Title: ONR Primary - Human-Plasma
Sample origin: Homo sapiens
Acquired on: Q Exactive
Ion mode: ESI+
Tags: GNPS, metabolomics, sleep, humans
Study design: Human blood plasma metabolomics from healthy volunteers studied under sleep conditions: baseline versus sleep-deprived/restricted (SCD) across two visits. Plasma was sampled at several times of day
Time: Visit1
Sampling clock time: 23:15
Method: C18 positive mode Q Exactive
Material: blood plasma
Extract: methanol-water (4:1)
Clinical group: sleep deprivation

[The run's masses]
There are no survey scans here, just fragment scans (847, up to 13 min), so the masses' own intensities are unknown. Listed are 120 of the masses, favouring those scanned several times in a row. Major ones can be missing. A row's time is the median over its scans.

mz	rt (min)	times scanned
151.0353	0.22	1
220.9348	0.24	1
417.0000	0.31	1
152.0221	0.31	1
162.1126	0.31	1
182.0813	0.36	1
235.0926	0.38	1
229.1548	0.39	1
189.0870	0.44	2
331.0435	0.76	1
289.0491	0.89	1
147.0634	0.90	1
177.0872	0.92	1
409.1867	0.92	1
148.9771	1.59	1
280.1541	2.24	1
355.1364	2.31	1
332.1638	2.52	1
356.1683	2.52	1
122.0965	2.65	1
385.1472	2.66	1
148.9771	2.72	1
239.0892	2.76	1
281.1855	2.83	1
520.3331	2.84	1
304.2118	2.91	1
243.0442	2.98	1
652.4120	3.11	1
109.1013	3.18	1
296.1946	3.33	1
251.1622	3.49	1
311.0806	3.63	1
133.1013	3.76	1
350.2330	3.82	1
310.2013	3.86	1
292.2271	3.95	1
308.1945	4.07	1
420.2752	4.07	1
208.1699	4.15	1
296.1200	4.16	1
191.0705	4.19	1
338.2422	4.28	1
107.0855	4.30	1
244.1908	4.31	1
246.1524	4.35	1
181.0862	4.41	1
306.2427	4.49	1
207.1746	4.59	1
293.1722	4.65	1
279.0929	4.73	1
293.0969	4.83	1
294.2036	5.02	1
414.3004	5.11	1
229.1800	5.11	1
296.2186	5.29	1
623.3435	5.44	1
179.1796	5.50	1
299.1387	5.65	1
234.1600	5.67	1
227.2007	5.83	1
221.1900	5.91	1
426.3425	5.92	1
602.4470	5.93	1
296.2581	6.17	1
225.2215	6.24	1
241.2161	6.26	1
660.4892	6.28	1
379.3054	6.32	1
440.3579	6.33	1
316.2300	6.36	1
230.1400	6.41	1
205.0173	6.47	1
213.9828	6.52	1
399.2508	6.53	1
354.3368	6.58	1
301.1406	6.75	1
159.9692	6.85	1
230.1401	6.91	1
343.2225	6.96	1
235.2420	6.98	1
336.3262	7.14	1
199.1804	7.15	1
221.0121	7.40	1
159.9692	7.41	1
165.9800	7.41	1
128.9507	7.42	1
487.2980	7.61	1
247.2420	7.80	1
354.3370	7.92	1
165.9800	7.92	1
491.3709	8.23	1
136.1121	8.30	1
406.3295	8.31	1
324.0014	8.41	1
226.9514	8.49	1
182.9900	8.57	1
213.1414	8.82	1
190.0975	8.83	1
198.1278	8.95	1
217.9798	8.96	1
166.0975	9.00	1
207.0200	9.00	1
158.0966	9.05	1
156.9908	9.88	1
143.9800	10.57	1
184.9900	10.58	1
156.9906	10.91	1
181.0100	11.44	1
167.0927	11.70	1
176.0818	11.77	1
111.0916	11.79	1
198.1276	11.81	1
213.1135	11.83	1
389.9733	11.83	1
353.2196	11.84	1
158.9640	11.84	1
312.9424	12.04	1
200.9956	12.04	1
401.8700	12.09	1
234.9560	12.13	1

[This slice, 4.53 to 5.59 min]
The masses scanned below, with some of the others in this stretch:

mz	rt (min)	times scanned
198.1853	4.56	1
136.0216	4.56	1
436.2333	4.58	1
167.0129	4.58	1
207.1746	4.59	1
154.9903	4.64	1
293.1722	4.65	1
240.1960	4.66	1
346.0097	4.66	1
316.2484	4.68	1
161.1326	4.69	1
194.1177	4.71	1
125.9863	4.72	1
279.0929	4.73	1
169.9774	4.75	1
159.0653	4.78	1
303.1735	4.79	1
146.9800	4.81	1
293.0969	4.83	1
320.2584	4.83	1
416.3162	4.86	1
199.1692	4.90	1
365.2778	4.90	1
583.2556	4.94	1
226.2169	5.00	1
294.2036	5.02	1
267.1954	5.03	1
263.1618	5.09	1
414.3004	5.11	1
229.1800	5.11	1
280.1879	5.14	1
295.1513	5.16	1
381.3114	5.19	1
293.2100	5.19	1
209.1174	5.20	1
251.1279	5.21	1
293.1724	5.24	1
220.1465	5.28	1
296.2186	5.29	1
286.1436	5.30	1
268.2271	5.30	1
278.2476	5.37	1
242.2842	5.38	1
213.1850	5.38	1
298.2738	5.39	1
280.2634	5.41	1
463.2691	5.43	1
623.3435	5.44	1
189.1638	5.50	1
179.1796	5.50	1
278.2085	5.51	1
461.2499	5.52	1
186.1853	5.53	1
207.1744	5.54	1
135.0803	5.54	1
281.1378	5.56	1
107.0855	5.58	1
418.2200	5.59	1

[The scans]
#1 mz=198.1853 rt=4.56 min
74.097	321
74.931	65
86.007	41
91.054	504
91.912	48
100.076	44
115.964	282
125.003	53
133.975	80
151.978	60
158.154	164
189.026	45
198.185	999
Best ion formula, uncertain: C12H24NO+.
Peak assignments:
198.185 C12H24NO+ precursor
158.154 C9H20NO+ loss of C3H4
100.076 C5H10NO+ loss of C7H14
91.054 C7H7+
74.097 C4H12N+ loss of C8H12O

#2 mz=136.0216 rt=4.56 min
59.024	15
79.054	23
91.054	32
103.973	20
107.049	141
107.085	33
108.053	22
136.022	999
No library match. No formula scored well.

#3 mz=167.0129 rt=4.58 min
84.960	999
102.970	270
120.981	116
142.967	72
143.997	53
Likely inorganic or metal-containing ion.

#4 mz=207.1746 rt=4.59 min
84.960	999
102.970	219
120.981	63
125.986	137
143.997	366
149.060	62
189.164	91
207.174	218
Best ion formula, uncertain: C14H23O+. This scan alone may not settle the call. Some main peaks are unassigned, so the spectrum may be mixed.

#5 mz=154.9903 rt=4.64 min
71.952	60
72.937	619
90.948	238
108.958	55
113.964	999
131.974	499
Likely inorganic or metal-containing ion.

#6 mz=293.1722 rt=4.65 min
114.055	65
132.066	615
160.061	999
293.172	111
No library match. No formula scored well. Low-mass fragments fit 160.061 C6H10NO4+, 132.066 C5H10NO3+, 114.055 C5H8NO2+.

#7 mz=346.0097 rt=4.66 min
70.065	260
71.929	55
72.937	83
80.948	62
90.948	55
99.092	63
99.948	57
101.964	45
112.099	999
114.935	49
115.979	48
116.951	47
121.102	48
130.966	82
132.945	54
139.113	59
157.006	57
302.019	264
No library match. No formula scored well. Losses from the precursor: CO2 to 302.019. Low-mass fragments fit 99.092 C5H11N2+, 70.065 C4H8N+. Commonly read as 70.065 (proline immonium), though other structures fit.

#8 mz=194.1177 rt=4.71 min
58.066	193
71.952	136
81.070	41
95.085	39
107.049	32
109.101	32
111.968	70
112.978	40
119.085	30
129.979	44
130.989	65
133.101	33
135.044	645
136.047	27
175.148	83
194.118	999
Likely formula C11H16NO2 ([M]+, ion C11H16NO2+).
Possible structures for C11H16NO2 [M]+ (probability):
(4-carboxyphenyl)methyl-trimethylazanium, C[N+](C)(C)Cc1ccc(C(=O)O)cc1, p=0.48
(3-carboxyphenyl)methyl-trimethylazanium, C[N+](C)(C)Cc1cccc(C(=O)O)c1, p=0.03
none of these, p=0.49
Peak assignments:
194.118 C11H16NO2+ precursor
135.044 C8H7O2+ loss of C3H9N
133.101 C10H13+ loss of CH3NO2
119.085 C9H11+ loss of C2H5NO2
109.101 C8H13+ loss of C3H3NO2
107.049 C7H7O+ loss of C4H9NO
95.085 C7H11+ loss of C4H5NO2
81.070 C6H9+ loss of C5H7NO2
58.066 C3H8N+ loss of C8H8O2

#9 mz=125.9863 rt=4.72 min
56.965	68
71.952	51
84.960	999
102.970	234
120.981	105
Reads as calcium adduct ion (CaC3H4NO2+).

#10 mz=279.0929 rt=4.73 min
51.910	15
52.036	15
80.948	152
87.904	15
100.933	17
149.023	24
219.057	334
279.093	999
The ion is C18H16OP+.

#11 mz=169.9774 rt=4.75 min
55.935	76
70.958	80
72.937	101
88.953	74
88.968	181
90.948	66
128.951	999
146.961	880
Likely inorganic or metal-containing ion.

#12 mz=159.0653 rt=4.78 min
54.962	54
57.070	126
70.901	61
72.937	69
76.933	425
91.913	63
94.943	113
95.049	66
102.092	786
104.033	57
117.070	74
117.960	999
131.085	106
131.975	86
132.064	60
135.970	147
Likely inorganic or metal-containing ion. This scan alone may not settle the call.

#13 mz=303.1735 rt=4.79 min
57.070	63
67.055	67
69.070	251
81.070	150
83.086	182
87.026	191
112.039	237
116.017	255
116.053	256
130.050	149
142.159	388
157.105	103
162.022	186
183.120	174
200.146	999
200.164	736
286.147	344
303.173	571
Likely 2-[(2-octyl-1,3-thiazolidine-4-carbonyl)amino]acetic acid, CCCCCCCCC1NC(C(=O)NCC(=O)O)CS1 or a close isomer (C14H26N2O3S, [M+H]+).
Peak assignments:
303.173 C14H27N2O3S+ precursor
286.147 C14H24NO3S+ loss of NH3
200.164 C11H22NO2+ loss of C3H5NOS
200.146 C11H22NS+ loss of C3H5NO3
183.120 C11H19S+ loss of C3H8N2O3
162.022 C5H8NO3S+ loss of C9H19N
157.105 C9H17S+ loss of C5H10N2O3
142.159 C9H20N+ loss of C5H7NO3S
130.050 C5H8NO3+ loss of C9H19NS
116.053 C5H10NS+ loss of C9H17NO3
116.017 C4H6NOS+ loss of C10H21NO2
112.039 C5H6NO2+ loss of C9H21NOS
87.026 C4H7S+
83.086 C6H11+
81.070 C6H9+
69.070 C5H9+
67.055 C5H7+
57.070 C4H9+

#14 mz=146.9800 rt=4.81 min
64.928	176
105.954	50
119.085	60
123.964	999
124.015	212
Likely inorganic or metal-containing ion. This scan alone may not settle the call.

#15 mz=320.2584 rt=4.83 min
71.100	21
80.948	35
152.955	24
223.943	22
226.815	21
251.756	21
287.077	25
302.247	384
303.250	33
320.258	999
The ion is C20H34NO2+. This scan alone may not settle the call.
Possible structures for C20H33NO2 [M+H]+ (probability):
CC(O)C1CCC2C3CCC4NC(=O)CCC4(C)C3CCC12C, p=0.07
CC12CCCC1C1CCC3CC(=O)NC(CO)CC3(C)C1CC2, p=0.03
none of these, p=0.90
Peak assignments:
320.258 C20H34NO2+ precursor
302.247 C20H32NO+ loss of H2O

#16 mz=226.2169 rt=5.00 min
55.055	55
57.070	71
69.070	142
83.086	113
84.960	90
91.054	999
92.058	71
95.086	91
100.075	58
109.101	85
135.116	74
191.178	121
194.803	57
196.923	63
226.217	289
Best ion formula, uncertain: C14H28NO+. The call may need more than this one scan.
Peak assignments:
226.217 C14H28NO+ precursor
109.101 C8H13+ loss of C6H15NO
100.075 C5H10NO+ loss of C9H18
95.086 C7H11+ loss of C7H17NO
91.054 C7H7+
83.086 C6H11+ loss of C8H17NO
69.070 C5H9+ loss of C9H19NO
57.070 C4H9+ loss of C10H19NO
55.055 C4H7+ loss of C10H21NO

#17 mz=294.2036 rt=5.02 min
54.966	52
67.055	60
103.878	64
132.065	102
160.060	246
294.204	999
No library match. No formula scored well. Low-mass fragments fit 132.065 C5H10NO3+, 67.055 C5H7+.

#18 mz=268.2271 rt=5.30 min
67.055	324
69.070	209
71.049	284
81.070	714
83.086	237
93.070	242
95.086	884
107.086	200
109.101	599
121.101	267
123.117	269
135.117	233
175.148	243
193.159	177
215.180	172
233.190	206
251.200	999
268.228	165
The ion is C16H30NO2+.
Peak assignments:
268.228 C16H30NO2+ precursor
251.200 C16H27O2+ loss of NH3
233.190 C16H25O+ loss of H2O + NH3
215.180 C16H23+ loss of 2 H2O + NH3
193.159 C13H21O+ loss of C3H9NO
175.148 C13H19+
135.117 C10H15+ loss of C6H15NO2
123.117 C9H15+ loss of C7H15NO2
121.101 C9H13+ loss of C7H17NO2
109.101 C8H13+ loss of C8H17NO2
107.086 C8H11+ loss of C8H19NO2
95.086 C7H11+ loss of C9H19NO2
93.070 C7H9+ loss of C9H21NO2
83.086 C6H11+ loss of C10H19NO2
81.070 C6H9+ loss of C10H21NO2
71.049 C4H7O+ loss of C12H23NO
69.070 C5H9+ loss of C11H21NO2
67.055 C5H7+

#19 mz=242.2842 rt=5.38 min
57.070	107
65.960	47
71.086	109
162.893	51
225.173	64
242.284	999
The ion is C16H36N+. Likely class: Organonitrogen compounds.
Peak assignments:
242.284 C16H36N+ precursor
71.086 C5H11+ loss of C11H25N
57.070 C4H9+ loss of C12H27N

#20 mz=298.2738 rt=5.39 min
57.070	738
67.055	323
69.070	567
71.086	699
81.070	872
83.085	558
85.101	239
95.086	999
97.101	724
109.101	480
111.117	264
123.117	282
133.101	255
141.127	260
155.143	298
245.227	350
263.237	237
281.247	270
The ion is C18H36NO2+.
Peak assignments:
281.247 C18H33O2+ loss of NH3
263.237 C18H31O+ loss of H2O + NH3
245.227 C18H29+ loss of 2 H2O + NH3
155.143 C10H19O+ loss of C8H17NO
141.127 C9H17O+ loss of C9H19NO
133.101 C10H13+
123.117 C9H15+ loss of C9H21NO2
111.117 C8H15+ loss of C10H21NO2
109.101 C8H13+ loss of C10H23NO2
97.101 C7H13+
95.086 C7H11+
85.101 C6H13+
83.085 C6H11+
81.070 C6H9+
71.086 C5H11+
69.070 C5H9+
67.055 C5H7+
57.070 C4H9+

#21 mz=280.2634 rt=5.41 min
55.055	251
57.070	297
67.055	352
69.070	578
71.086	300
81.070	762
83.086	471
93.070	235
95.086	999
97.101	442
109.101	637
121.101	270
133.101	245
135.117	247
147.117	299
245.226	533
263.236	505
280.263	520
The ion is C18H34NO+.
Peak assignments:
280.263 C18H34NO+ precursor
263.236 C18H31O+ loss of NH3
245.226 C18H29+ loss of H2O + NH3
147.117 C11H15+
135.117 C10H15+ loss of C8H19NO
133.101 C10H13+
121.101 C9H13+ loss of C9H21NO
109.101 C8H13+ loss of C10H21NO
97.101 C7H13+ loss of C11H21NO
95.086 C7H11+ loss of C11H23NO
93.070 C7H9+ loss of C11H25NO
83.086 C6H11+ loss of C12H23NO
81.070 C6H9+ loss of C12H25NO
71.086 C5H11+
69.070 C5H9+
67.055 C5H7+
57.070 C4H9+
55.055 C4H7+

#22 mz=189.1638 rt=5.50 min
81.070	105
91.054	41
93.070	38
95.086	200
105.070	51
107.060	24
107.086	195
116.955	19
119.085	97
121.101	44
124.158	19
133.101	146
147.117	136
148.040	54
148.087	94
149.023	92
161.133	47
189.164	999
The ion is C14H21+.
Peak assignments:
189.164 C14H21+ precursor
161.133 C12H17+ loss of C2H4
147.117 C11H15+ loss of C3H6
133.101 C10H13+ loss of C4H8
121.101 C9H13+ loss of C5H8
119.085 C9H11+ loss of C5H10
107.086 C8H11+ loss of C6H10
105.070 C8H9+ loss of C6H12
95.086 C7H11+ loss of C7H10
93.070 C7H9+ loss of C7H12
91.054 C7H7+ loss of C7H14
81.070 C6H9+ loss of C8H12

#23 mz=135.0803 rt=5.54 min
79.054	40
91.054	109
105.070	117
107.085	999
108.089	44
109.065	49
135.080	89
The ion is C9H11O+. Likely class: Benzene and substituted derivatives.
Peak assignments:
135.080 C9H11O+ precursor
109.065 C7H9O+ loss of C2H2
107.085 C8H11+ loss of CO
105.070 C8H9+ loss of CH2O
91.054 C7H7+ loss of C2H4O
79.054 C6H7+ loss of C3H4O

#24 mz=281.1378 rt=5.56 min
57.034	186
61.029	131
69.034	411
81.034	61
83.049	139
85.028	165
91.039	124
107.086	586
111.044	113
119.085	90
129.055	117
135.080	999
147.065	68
The ion is C15H21O5+.
Possible structures for C15H22O6 [M+H-H2O]+ (probability):
Cc1ccc(C2OC(CO)C(O)C(C(O)CO)O2)cc1C, p=0.27
Cc1ccc(C2OCC(O)C(C(O)C(O)CO)O2)cc1C, p=0.09
Cc1ccc(C2OCC(O)C(C(O)C(O)CO)O2)c(C)c1, p=0.07
none of these, p=0.57
Peak assignments:
147.065 C6H11O4+ loss of C9H10O
135.080 C9H11O+ loss of C6H10O4
129.055 C6H9O3+ loss of C9H12O2
119.085 C9H11+ loss of C6H10O5
111.044 C6H7O2+ loss of C9H14O3
107.086 C8H11+ loss of C7H10O5
91.039 C3H7O3+ loss of C12H14O2
85.028 C4H5O2+ loss of C11H16O3
83.049 C5H7O+ loss of C10H14O4
81.034 C5H5O+
69.034 C4H5O+
61.029 C2H5O2+
57.034 C3H5O+

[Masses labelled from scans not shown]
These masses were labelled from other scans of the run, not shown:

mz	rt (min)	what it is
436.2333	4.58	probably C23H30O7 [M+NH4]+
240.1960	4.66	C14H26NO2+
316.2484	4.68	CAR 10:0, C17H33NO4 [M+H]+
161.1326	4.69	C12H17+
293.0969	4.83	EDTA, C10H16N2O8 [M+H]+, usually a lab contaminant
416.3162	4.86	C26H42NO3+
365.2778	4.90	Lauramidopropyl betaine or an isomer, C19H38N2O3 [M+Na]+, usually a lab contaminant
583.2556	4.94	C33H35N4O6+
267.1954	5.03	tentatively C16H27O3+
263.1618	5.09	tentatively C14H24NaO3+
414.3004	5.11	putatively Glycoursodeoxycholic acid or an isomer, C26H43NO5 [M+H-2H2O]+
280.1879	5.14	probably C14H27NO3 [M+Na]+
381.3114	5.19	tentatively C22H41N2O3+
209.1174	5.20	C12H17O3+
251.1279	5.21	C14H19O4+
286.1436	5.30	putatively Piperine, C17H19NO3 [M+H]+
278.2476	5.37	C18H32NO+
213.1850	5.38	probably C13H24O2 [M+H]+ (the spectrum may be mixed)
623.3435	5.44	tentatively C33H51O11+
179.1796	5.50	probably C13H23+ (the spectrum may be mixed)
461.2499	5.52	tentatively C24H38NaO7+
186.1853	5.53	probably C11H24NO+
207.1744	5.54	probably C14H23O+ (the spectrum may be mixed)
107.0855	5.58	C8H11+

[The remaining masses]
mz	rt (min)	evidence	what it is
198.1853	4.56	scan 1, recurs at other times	tentatively C12H24NO+ (perhaps background, or a peak's tail)
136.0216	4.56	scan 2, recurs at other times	not assigned (perhaps background, or a peak's tail)
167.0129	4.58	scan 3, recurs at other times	probably an inorganic or metal-containing ion (perhaps background, or a peak's tail)
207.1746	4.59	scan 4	tentatively C14H23O+ (the spectrum may be mixed)
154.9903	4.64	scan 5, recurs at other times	probably an inorganic or metal-containing ion (perhaps background, or a peak's tail)
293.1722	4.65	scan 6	not assigned
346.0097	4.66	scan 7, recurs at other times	not assigned (perhaps background, or a peak's tail)
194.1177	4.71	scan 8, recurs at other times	probably C11H16NO2 [M]+ (perhaps background, or a peak's tail)
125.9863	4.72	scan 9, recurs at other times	probably a calcium adduct ion (perhaps background, or a peak's tail)
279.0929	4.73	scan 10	probably C18H16OP+
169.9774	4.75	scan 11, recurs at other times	probably an inorganic or metal-containing ion (perhaps background, or a peak's tail)
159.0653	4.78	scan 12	probably an inorganic or metal-containing ion
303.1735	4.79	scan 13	likely 2-[(2-octyl-1,3-thiazolidine-4-carbonyl)amino]acetic acid or an isomer, C14H26N2O3S [M+H]+
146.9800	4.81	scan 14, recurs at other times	probably an inorganic or metal-containing ion (perhaps background, or a peak's tail)
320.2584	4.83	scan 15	probably C20H34NO2+
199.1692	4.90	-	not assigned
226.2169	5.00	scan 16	tentatively C14H28NO+
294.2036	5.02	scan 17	not assigned
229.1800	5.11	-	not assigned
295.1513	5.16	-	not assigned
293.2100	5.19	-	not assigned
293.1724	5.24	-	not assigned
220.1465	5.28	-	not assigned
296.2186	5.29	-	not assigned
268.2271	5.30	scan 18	C16H30NO2+
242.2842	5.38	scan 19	C16H36N+
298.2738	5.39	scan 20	C18H36NO2+
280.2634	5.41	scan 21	C18H34NO+
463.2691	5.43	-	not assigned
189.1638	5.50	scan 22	C14H21+
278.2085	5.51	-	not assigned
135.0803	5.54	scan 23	C9H11O+
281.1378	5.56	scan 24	C15H21O5+
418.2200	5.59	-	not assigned